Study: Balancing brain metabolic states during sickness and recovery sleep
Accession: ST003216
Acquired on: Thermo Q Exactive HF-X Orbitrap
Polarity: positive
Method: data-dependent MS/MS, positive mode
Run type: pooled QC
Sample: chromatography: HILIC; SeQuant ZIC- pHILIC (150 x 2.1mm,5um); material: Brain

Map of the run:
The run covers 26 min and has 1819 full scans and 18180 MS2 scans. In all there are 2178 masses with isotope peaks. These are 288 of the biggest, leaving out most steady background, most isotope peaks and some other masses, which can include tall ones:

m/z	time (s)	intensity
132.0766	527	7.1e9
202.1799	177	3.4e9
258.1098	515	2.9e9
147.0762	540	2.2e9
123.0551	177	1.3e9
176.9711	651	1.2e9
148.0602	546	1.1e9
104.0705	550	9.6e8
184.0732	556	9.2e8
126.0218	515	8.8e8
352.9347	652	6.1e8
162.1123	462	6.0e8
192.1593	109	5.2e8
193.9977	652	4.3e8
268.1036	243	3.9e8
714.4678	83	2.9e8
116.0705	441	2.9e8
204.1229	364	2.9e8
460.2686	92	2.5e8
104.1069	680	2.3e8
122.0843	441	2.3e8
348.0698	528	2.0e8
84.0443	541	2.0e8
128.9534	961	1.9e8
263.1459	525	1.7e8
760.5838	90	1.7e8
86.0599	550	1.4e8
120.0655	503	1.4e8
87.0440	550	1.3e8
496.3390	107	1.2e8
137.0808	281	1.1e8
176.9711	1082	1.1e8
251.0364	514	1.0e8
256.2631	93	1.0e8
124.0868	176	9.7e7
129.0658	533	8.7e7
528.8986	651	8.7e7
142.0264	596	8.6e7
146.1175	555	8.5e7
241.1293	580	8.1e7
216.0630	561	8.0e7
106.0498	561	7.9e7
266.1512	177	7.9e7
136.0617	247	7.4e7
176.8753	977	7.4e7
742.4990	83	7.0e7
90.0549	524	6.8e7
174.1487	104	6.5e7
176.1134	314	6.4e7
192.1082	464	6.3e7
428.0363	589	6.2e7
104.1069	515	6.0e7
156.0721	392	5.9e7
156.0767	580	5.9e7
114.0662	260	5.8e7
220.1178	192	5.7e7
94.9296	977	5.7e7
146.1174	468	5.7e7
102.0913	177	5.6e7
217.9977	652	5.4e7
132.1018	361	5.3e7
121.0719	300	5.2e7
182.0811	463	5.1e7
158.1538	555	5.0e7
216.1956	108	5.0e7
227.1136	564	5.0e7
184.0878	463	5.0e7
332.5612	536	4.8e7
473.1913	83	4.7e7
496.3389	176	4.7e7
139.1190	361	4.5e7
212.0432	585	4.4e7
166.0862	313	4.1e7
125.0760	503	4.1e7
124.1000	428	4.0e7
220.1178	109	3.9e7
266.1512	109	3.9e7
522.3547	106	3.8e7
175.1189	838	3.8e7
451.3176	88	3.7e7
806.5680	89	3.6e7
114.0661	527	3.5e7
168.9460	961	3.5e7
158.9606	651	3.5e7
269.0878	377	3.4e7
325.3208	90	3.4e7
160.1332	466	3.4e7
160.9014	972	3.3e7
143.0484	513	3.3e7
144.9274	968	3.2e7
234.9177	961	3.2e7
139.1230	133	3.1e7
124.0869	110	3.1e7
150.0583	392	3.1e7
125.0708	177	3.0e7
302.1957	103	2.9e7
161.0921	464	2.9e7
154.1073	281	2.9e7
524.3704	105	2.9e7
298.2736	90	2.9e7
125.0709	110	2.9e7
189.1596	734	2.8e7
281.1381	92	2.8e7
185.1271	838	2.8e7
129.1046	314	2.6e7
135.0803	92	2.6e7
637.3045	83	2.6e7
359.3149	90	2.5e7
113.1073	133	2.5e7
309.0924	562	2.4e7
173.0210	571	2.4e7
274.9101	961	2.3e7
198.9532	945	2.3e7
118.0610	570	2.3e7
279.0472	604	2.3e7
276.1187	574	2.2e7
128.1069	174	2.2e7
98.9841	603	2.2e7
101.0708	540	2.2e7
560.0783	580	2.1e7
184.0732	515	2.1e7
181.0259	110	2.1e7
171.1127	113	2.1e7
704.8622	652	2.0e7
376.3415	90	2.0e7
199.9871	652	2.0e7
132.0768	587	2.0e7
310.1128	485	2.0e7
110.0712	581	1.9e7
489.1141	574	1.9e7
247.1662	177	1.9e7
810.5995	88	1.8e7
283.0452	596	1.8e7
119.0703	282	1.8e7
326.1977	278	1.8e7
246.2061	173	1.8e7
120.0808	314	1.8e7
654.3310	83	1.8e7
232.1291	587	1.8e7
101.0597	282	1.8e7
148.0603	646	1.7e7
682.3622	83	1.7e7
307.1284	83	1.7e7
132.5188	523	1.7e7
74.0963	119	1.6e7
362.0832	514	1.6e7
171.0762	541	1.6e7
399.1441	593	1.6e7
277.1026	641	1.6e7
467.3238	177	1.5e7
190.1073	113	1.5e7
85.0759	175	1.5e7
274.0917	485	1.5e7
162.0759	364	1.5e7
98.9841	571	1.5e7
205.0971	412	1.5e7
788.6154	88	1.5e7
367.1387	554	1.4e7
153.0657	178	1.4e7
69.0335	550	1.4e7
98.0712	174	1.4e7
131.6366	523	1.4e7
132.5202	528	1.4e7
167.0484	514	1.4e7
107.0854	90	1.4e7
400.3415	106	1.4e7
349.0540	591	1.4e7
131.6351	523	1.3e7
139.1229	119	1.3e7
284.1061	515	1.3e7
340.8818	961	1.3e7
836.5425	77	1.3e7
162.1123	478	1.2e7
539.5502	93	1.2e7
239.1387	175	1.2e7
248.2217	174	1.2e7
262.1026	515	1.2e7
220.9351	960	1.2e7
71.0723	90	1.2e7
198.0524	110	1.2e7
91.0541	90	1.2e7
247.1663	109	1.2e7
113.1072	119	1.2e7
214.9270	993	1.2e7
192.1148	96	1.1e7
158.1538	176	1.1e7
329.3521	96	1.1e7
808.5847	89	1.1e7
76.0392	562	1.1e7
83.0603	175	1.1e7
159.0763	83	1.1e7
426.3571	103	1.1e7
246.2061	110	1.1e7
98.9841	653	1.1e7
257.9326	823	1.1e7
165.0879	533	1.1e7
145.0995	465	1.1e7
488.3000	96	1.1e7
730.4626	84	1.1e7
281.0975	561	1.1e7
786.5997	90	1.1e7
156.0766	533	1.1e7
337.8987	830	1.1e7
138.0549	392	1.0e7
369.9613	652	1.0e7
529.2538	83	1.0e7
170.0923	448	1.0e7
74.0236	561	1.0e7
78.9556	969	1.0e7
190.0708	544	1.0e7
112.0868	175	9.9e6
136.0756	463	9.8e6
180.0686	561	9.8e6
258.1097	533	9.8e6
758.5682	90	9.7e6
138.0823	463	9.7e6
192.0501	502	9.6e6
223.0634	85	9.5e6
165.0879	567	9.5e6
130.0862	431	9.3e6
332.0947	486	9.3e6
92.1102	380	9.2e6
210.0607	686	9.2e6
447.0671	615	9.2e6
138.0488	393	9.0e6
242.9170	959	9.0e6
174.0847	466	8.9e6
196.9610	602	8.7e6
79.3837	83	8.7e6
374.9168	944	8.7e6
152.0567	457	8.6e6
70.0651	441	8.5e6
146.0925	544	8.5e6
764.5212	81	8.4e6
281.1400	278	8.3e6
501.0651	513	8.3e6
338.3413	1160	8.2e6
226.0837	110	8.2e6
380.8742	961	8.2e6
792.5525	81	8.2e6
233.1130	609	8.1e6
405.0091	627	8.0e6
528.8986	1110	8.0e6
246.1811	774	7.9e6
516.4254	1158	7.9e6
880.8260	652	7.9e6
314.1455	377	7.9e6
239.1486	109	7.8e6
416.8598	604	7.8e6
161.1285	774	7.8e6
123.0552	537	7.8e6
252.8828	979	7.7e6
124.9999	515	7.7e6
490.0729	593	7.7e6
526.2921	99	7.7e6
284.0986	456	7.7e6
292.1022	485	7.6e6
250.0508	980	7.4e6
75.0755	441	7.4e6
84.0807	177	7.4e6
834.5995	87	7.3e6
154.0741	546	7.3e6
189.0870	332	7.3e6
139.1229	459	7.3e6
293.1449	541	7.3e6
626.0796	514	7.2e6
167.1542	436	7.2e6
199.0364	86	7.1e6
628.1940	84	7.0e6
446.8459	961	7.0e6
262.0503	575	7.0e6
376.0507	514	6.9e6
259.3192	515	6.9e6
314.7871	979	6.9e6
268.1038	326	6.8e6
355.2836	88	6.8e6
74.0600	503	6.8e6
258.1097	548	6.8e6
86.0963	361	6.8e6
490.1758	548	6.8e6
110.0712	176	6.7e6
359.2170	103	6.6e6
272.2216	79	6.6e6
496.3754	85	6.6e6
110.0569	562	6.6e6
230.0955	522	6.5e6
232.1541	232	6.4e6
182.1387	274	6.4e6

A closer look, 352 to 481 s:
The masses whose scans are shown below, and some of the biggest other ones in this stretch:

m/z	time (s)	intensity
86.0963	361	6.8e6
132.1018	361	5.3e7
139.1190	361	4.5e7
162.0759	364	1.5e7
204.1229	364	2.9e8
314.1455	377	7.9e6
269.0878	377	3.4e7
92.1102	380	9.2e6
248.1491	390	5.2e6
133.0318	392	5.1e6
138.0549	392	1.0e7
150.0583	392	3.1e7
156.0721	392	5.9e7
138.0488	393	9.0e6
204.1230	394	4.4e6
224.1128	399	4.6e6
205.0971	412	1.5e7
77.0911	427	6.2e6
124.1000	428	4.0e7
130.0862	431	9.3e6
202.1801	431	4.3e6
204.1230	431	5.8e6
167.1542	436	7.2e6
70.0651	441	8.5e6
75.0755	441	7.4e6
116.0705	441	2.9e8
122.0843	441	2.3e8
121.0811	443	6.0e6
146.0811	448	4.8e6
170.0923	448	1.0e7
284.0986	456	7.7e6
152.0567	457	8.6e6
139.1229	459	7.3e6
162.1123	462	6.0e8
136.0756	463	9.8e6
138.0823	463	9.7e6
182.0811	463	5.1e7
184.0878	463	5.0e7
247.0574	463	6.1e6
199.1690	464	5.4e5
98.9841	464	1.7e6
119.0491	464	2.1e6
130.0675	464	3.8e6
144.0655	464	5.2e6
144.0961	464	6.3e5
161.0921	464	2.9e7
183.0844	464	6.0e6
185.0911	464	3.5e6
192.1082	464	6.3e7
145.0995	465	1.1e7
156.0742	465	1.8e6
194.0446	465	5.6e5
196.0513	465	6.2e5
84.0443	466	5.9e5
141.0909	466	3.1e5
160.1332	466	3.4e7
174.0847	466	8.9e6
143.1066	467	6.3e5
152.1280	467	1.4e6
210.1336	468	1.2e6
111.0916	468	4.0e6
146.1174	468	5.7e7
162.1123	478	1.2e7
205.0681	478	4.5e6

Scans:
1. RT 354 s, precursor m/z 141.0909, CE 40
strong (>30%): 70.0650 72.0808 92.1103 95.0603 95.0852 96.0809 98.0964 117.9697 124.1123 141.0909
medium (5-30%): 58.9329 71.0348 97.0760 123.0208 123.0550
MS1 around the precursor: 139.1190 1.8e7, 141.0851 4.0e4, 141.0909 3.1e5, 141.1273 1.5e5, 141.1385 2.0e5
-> Neutral losses: CH2O2 to 95.0852. Small ions: 97.0760 C5H9N2+, 96.0809 C6H10N+, 95.0852 C7H11+, 95.0603 C5H7N2+, 72.0808 C4H10N+, 70.0650 C4H8N+. The spectrum may be mixed.

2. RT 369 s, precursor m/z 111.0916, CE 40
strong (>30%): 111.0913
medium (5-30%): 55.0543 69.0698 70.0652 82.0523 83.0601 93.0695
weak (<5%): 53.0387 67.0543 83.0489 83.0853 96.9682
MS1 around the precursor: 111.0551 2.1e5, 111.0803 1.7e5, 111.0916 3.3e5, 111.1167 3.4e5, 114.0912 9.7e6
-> Ion formula C6H11N2+; adduct and structure open. Estimated probability 1.00.
Annotated peaks:
  53.0387 = C4H5+ (C2H6N2 lost)
  55.0543 = C4H7+ (C2H4N2 lost)
  67.0543 = C5H7+ (CH4N2 lost)
  69.0698 = C5H9+ (CH2N2 lost)
  70.0652 = C4H8N+ (C2H3N lost)
  83.0601 = C4H7N2+ (C2H4 lost)
  111.0913 = precursor

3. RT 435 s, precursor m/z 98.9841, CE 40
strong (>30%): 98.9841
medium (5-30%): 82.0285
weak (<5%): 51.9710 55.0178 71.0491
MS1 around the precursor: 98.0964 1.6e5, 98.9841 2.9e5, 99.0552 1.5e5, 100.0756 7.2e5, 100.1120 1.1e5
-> Best ion formula, uncertain: H4O4P+. May be an in-source fragment.

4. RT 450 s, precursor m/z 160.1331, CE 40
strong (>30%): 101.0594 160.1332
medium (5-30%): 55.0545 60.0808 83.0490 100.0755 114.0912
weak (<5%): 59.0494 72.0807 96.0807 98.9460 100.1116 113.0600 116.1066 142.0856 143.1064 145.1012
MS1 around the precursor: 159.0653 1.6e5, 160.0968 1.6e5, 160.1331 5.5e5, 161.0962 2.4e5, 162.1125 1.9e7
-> Ion formula C8H18NO2+; adduct and structure open. Estimated probability 1.00. Likely class: Carboxylic acids and derivatives.
Annotated peaks:
  55.0545 = C4H7+
  59.0494 = C3H7O+
  60.0808 = C3H10N+
  72.0807 = C4H10N+ (C4H8O2 lost)
  83.0490 = C5H7O+
  96.0807 = C6H10N+
  100.0755 = C5H10NO+ (C3H8O lost)
  100.1116 = C6H14N+ (C2H4O2 lost)
  101.0594 = C5H9O2+ (C3H9N lost)
  114.0912 = C6H12NO+ (C2H6O lost)
  116.1066 = C6H14NO+ (C2H4O lost)
  143.1064 = C8H15O2+ (NH3 lost)
  160.1332 = precursor

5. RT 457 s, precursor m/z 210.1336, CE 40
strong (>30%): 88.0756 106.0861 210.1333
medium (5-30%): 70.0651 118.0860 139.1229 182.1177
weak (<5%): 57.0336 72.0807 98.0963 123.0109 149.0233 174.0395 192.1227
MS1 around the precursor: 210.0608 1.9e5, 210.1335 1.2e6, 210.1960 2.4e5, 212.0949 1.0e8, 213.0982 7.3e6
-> Likely bis-tris, OCCN(CCO)C(CO)(CO)CO or a close isomer (C8H19NO5, [M+H]+). Estimated probability 0.81. Likely class: Organonitrogen compounds.
Ranked candidates for C8H19NO5 [M+H]+:
  0.43 bis-tris, OCCN(CCO)C(CO)(CO)CO
  0.57 other
Annotated peaks:
  57.0336 = C3H5O+
  70.0651 = C4H8N+
  88.0756 = C4H10NO+
  106.0861 = C4H12NO2+
  118.0860 = C5H12NO2+ (C3H8O3 lost)
  192.1227 = C8H18NO4+ (H2O lost)
  210.1333 = precursor

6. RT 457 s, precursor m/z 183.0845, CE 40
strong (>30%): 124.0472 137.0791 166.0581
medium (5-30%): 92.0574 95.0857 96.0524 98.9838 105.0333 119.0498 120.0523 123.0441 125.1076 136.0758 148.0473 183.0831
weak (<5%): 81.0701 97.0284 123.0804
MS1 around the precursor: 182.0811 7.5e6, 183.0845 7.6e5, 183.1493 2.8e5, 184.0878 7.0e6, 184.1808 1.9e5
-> Ion formula C9H12NO3+; adduct and structure open. What was isolated is the M+1 isotope of that ion.

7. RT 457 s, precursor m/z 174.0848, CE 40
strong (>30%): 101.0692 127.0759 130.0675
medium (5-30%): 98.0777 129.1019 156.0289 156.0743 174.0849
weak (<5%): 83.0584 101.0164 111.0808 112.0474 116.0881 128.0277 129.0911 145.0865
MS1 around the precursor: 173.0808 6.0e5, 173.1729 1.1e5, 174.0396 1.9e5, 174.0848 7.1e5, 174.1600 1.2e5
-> Neutral losses: H2O to 156.0743.

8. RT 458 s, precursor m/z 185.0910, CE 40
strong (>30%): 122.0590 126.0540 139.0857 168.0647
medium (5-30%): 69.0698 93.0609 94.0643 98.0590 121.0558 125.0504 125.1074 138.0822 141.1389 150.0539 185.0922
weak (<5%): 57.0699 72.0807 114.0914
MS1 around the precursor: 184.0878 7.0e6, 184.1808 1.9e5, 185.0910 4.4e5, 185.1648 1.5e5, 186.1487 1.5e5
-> Ion C8H13N2O3+, likely [M+H]+ of C8H12N2O3; structure open. Estimated probability 0.90.
Annotated peaks:
  57.0699 = C4H9+
  69.0698 = C5H9+
  72.0807 = C4H10N+
  94.0643 = C6H8N+ (C2H5NO3 lost)
  98.0590 = C5H8NO+ (C3H5NO2 lost)
  114.0914 = C6H12NO+ (C2HNO2 lost)
  122.0590 = C7H8NO+ (CH5NO2 lost)
  126.0540 = C6H8NO2+ (C2H5NO lost)
  139.0857 = C7H11N2O+ (CH2O2 lost)
  150.0539 = C8H8NO2+ (H2O + NH3 lost)
  168.0647 = C8H10NO3+ (NH3 lost)
  185.0922 = precursor

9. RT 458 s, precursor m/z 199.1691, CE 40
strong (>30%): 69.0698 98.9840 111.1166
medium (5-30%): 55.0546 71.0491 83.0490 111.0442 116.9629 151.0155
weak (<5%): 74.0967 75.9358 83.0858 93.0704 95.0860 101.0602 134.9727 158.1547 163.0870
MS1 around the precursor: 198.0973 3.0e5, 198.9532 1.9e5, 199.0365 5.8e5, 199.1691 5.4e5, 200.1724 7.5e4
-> Ion formula C12H23O2+; adduct and structure open. Estimated probability 0.98. The spectrum may be mixed.
Annotated peaks:
  55.0546 = C4H7+
  69.0698 = C5H9+
  71.0491 = C4H7O+
  83.0490 = C5H7O+
  111.1166 = C8H15+ (C4H8O2 lost)

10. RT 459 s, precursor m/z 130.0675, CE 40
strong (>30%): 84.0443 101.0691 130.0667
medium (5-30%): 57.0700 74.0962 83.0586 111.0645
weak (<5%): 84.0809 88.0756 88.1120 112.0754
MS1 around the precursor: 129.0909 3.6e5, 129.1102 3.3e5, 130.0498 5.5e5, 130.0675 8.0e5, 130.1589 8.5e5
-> Small ions: 57.0700 C4H9+. The spectrum may be mixed.

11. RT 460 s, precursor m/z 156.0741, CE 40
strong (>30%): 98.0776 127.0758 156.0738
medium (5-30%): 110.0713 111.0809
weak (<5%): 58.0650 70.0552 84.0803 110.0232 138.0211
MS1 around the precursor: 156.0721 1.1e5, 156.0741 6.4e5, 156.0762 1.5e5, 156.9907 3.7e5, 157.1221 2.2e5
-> No confident match or formula.

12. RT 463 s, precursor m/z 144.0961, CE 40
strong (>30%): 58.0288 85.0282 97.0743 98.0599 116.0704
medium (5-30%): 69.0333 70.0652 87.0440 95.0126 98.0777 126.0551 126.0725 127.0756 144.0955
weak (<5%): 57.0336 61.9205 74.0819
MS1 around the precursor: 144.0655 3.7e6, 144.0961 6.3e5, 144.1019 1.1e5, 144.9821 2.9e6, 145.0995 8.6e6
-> Not annotated. The spectrum may be mixed.

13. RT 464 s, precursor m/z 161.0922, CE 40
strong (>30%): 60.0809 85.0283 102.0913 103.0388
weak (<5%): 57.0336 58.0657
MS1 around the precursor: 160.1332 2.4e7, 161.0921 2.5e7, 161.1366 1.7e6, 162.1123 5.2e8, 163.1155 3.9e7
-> Ion formula C6H13N2O3+; adduct and structure open. Estimated probability 1.00.
Annotated peaks:
  60.0809 = C3H10N+
  85.0283 = C4H5O2+ (C2H8N2O lost)
  102.0913 = C5H12NO+ (CHNO2 lost)
  103.0388 = C4H7O3+ (C2H6N2 lost)

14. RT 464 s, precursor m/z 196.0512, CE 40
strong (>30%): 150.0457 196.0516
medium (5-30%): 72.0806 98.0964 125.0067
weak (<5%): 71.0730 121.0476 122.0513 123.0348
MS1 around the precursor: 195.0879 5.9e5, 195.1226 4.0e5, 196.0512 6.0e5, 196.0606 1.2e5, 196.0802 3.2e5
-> Best ion formula, uncertain: C9H8NO4+. What was isolated is the M+2 isotope of that ion.

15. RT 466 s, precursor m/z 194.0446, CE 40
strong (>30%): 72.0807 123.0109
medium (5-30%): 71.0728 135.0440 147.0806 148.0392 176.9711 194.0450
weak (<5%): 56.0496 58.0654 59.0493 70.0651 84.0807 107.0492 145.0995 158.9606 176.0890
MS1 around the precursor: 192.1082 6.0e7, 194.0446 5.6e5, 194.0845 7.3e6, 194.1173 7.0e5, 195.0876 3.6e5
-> Ion formula C9H8NO4+; adduct and structure open. The spectrum may be mixed.

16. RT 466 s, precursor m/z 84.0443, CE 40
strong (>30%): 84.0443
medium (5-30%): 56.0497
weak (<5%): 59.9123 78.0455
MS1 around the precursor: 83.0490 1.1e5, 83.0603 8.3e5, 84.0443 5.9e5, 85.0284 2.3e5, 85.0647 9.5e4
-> Ion formula C4H6NO+; adduct and structure open. May be an in-source fragment. Estimated probability 0.98.
Annotated peaks:
  56.0497 = C3H6N+ (CO lost)
  84.0443 = precursor

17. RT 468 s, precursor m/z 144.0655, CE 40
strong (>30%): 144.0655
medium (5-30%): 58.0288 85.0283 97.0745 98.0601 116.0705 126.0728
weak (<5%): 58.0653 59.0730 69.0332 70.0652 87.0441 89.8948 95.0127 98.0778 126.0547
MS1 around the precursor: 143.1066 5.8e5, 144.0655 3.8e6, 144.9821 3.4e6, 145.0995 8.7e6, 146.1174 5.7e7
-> Ion formula C6H10NO3+; adduct and structure open. Estimated probability 1.00.
Annotated peaks:
  58.0288 = C2H4NO+ (C4H6O2 lost)
  58.0653 = C3H8N+ (C3H2O3 lost)
  69.0332 = C4H5O+ (C2H5NO2 lost)
  70.0652 = C4H8N+ (C2H2O3 lost)
  85.0283 = C4H5O2+ (C2H5NO lost)
  87.0441 = C4H7O2+ (C2H3NO lost)
  95.0127 = C5H3O2+
  98.0601 = C5H8NO+ (CH2O2 lost)
  116.0705 = C5H10NO2+ (CO lost)
  126.0547 = C6H8NO2+ (H2O lost)
  144.0655 = precursor

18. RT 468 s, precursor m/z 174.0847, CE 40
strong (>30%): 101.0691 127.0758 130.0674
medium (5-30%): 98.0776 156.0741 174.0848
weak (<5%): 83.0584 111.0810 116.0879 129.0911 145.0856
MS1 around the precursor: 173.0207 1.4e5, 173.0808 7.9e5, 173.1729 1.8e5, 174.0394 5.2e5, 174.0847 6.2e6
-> Neutral losses: H2O to 156.0741.

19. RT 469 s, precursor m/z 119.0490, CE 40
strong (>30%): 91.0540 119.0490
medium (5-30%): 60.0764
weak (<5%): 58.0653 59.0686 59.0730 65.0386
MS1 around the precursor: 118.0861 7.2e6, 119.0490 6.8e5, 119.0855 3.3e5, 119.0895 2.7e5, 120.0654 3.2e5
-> Ion formula C8H7O+; adduct and structure open. Estimated probability 1.00.
Ranked candidates:
  0.28 Phenylacetic acid, O=C(O)Cc1ccccc1 as [M+H-H2O]+
  0.07 Benzofuran, c1ccc2occc2c1 as [M+H]+
  0.65 other
Annotated peaks:
  65.0386 = C5H5+ (C3H2O lost)
  91.0540 = C7H7+ (CO lost)
  119.0490 = precursor

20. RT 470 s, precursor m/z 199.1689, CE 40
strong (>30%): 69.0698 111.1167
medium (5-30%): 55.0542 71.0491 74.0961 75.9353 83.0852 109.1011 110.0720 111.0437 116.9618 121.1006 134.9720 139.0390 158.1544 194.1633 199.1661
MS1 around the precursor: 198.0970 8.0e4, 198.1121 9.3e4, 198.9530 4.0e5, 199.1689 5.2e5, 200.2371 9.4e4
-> Ion formula C12H23O2+; adduct and structure open. Estimated probability 1.00.
Annotated peaks:
  55.0542 = C4H7+
  69.0698 = C5H9+
  71.0491 = C4H7O+
  83.0852 = C6H11+
  109.1011 = C8H13+ (C4H10O2 lost)
  111.1167 = C8H15+ (C4H8O2 lost)
  121.1006 = C9H13+

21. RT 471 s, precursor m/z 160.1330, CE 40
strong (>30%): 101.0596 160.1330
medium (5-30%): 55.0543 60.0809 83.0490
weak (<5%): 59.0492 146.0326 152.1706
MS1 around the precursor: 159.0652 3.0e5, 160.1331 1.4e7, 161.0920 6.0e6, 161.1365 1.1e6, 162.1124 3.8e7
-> Ion formula C8H18NO2+; adduct and structure open. Estimated probability 1.00.
Annotated peaks:
  55.0543 = C4H7+
  59.0492 = C3H7O+
  60.0809 = C3H10N+
  83.0490 = C5H7O+
  101.0596 = C5H9O2+ (C3H9N lost)
  160.1330 = precursor

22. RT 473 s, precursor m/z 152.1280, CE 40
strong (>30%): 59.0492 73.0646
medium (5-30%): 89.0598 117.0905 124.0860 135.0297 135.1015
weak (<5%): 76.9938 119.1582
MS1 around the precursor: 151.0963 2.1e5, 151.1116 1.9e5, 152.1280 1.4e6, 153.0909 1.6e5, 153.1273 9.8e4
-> Ion C6H18NO3+, likely [M+NH4]+ of C6H14O3; structure open. Estimated probability 0.96. Likely class: Organooxygen compounds.
Annotated peaks:
  59.0492 = C3H7O+
  73.0646 = C4H9O+
  89.0598 = C4H9O2+
  117.0905 = C6H13O2+ (H2O + NH3 lost)
  135.1015 = C6H15O3+ (NH3 lost)

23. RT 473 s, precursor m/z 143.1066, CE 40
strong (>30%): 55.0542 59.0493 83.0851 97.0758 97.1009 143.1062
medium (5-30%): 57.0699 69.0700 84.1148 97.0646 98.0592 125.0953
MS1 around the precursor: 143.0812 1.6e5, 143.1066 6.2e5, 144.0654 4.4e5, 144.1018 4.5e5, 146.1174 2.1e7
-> Ion C8H15O2+, likely [M+H]+ of C8H14O2; structure open. Estimated probability 0.78.
Ranked candidates for C8H14O2 [M+H]+:
  0.11 Cyclohexylacetic acid, O=C(O)CC1CCCCC1
  0.05 Cycloheptanecarboxylic acid, O=C(O)C1CCCCCC1
  0.84 other
Annotated peaks:
  55.0542 = C4H7+ (C4H8O2 lost)
  57.0699 = C4H9+ (C4H6O2 lost)
  59.0493 = C3H7O+ (C5H8O lost)
  69.0700 = C5H9+ (C3H6O2 lost)
  83.0851 = C6H11+ (C2H4O2 lost)
  97.0646 = C6H9O+ (C2H6O lost)
  97.1009 = C7H13+ (CH2O2 lost)
  125.0953 = C8H13O+ (H2O lost)
  143.1062 = precursor

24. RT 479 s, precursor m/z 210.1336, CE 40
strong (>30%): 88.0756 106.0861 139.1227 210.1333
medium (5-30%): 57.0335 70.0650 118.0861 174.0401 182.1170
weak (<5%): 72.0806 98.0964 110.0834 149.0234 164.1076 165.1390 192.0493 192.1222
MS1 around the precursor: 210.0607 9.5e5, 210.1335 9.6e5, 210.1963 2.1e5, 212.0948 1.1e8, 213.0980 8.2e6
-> Likely bis-tris, OCCN(CCO)C(CO)(CO)CO or a close isomer (C8H19NO5, [M+H]+). Estimated probability 0.79. Likely class: Organonitrogen compounds. The spectrum may be mixed.
Ranked candidates for C8H19NO5 [M+H]+:
  0.43 bis-tris, OCCN(CCO)C(CO)(CO)CO
  0.57 other
Annotated peaks:
  57.0335 = C3H5O+
  70.0650 = C4H8N+
  88.0756 = C4H10NO+
  106.0861 = C4H12NO2+
  118.0861 = C5H12NO2+ (C3H8O3 lost)
  192.1222 = C8H18NO4+ (H2O lost)
  210.1333 = precursor

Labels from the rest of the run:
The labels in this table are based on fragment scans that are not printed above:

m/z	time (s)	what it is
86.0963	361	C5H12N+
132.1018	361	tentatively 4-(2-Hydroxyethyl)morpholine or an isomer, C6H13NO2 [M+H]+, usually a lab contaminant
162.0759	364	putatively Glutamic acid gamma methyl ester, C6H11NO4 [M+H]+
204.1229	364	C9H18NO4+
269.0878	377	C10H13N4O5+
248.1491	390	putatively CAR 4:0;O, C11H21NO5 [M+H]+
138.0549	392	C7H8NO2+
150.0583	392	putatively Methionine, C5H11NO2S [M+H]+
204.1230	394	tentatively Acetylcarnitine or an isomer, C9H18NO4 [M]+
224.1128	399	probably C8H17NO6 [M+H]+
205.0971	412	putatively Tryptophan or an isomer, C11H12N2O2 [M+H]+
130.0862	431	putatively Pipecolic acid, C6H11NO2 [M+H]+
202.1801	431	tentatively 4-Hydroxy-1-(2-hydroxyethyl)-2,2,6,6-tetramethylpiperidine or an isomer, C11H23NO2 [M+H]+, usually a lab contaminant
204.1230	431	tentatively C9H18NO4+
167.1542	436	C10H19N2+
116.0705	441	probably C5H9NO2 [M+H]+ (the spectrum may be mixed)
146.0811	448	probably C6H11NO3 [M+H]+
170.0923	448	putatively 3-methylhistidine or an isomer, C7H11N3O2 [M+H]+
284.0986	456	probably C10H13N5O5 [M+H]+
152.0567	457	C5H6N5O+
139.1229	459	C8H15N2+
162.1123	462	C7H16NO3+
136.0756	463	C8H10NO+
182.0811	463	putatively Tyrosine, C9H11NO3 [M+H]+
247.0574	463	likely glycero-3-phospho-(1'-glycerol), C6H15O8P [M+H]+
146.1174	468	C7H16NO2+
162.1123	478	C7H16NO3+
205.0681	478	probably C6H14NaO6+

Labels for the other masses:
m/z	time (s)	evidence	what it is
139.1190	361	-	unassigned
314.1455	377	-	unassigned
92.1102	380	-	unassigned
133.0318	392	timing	probably [M+H-NH3]+ of the molecule that gives 150.0583 (putatively Methionine)
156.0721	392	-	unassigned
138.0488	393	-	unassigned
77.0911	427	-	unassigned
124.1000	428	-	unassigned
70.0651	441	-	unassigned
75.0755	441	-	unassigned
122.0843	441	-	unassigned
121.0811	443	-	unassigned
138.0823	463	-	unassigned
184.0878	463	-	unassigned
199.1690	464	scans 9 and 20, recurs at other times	C12H23O2+ (the spectrum may be mixed) (perhaps background, or a peak's tail)
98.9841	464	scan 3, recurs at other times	tentatively H4O4P+ (perhaps background, or a peak's tail)
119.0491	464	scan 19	C8H7O+
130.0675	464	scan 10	unassigned
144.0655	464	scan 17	C6H10NO3+
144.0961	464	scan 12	unassigned
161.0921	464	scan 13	C6H13N2O3+
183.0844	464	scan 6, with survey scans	probably an isotope peak of 182.0811
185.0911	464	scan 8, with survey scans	probably an isotope peak of 184.0878, and not the ion that its scan alone suggests
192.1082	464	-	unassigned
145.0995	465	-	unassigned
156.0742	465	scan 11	unassigned
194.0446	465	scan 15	probably C9H8NO4+ (the spectrum may be mixed)
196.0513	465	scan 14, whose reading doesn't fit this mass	unassigned
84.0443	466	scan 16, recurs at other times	C4H6NO+ (perhaps background, or a peak's tail)
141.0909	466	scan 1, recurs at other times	unassigned (perhaps background, or a peak's tail)
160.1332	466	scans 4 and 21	C8H18NO2+
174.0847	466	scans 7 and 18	unassigned
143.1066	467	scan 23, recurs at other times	probably C8H14O2 [M+H]+ (perhaps background, or a peak's tail)
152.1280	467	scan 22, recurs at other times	probably C6H14O3 [M+NH4]+ (perhaps background, or a peak's tail)
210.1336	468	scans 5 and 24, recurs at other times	likely bis-tris or an isomer, C8H19NO5 [M+H]+, usually a lab contaminant (perhaps background, or a peak's tail)
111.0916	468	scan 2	C6H11N2+

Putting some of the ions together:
- At 392 s, 2 masses probably come from one molecule, putatively Methionine (C5H11NO2S): 150.0583 [M+H]+ and 133.0318 [M+H-NH3]+.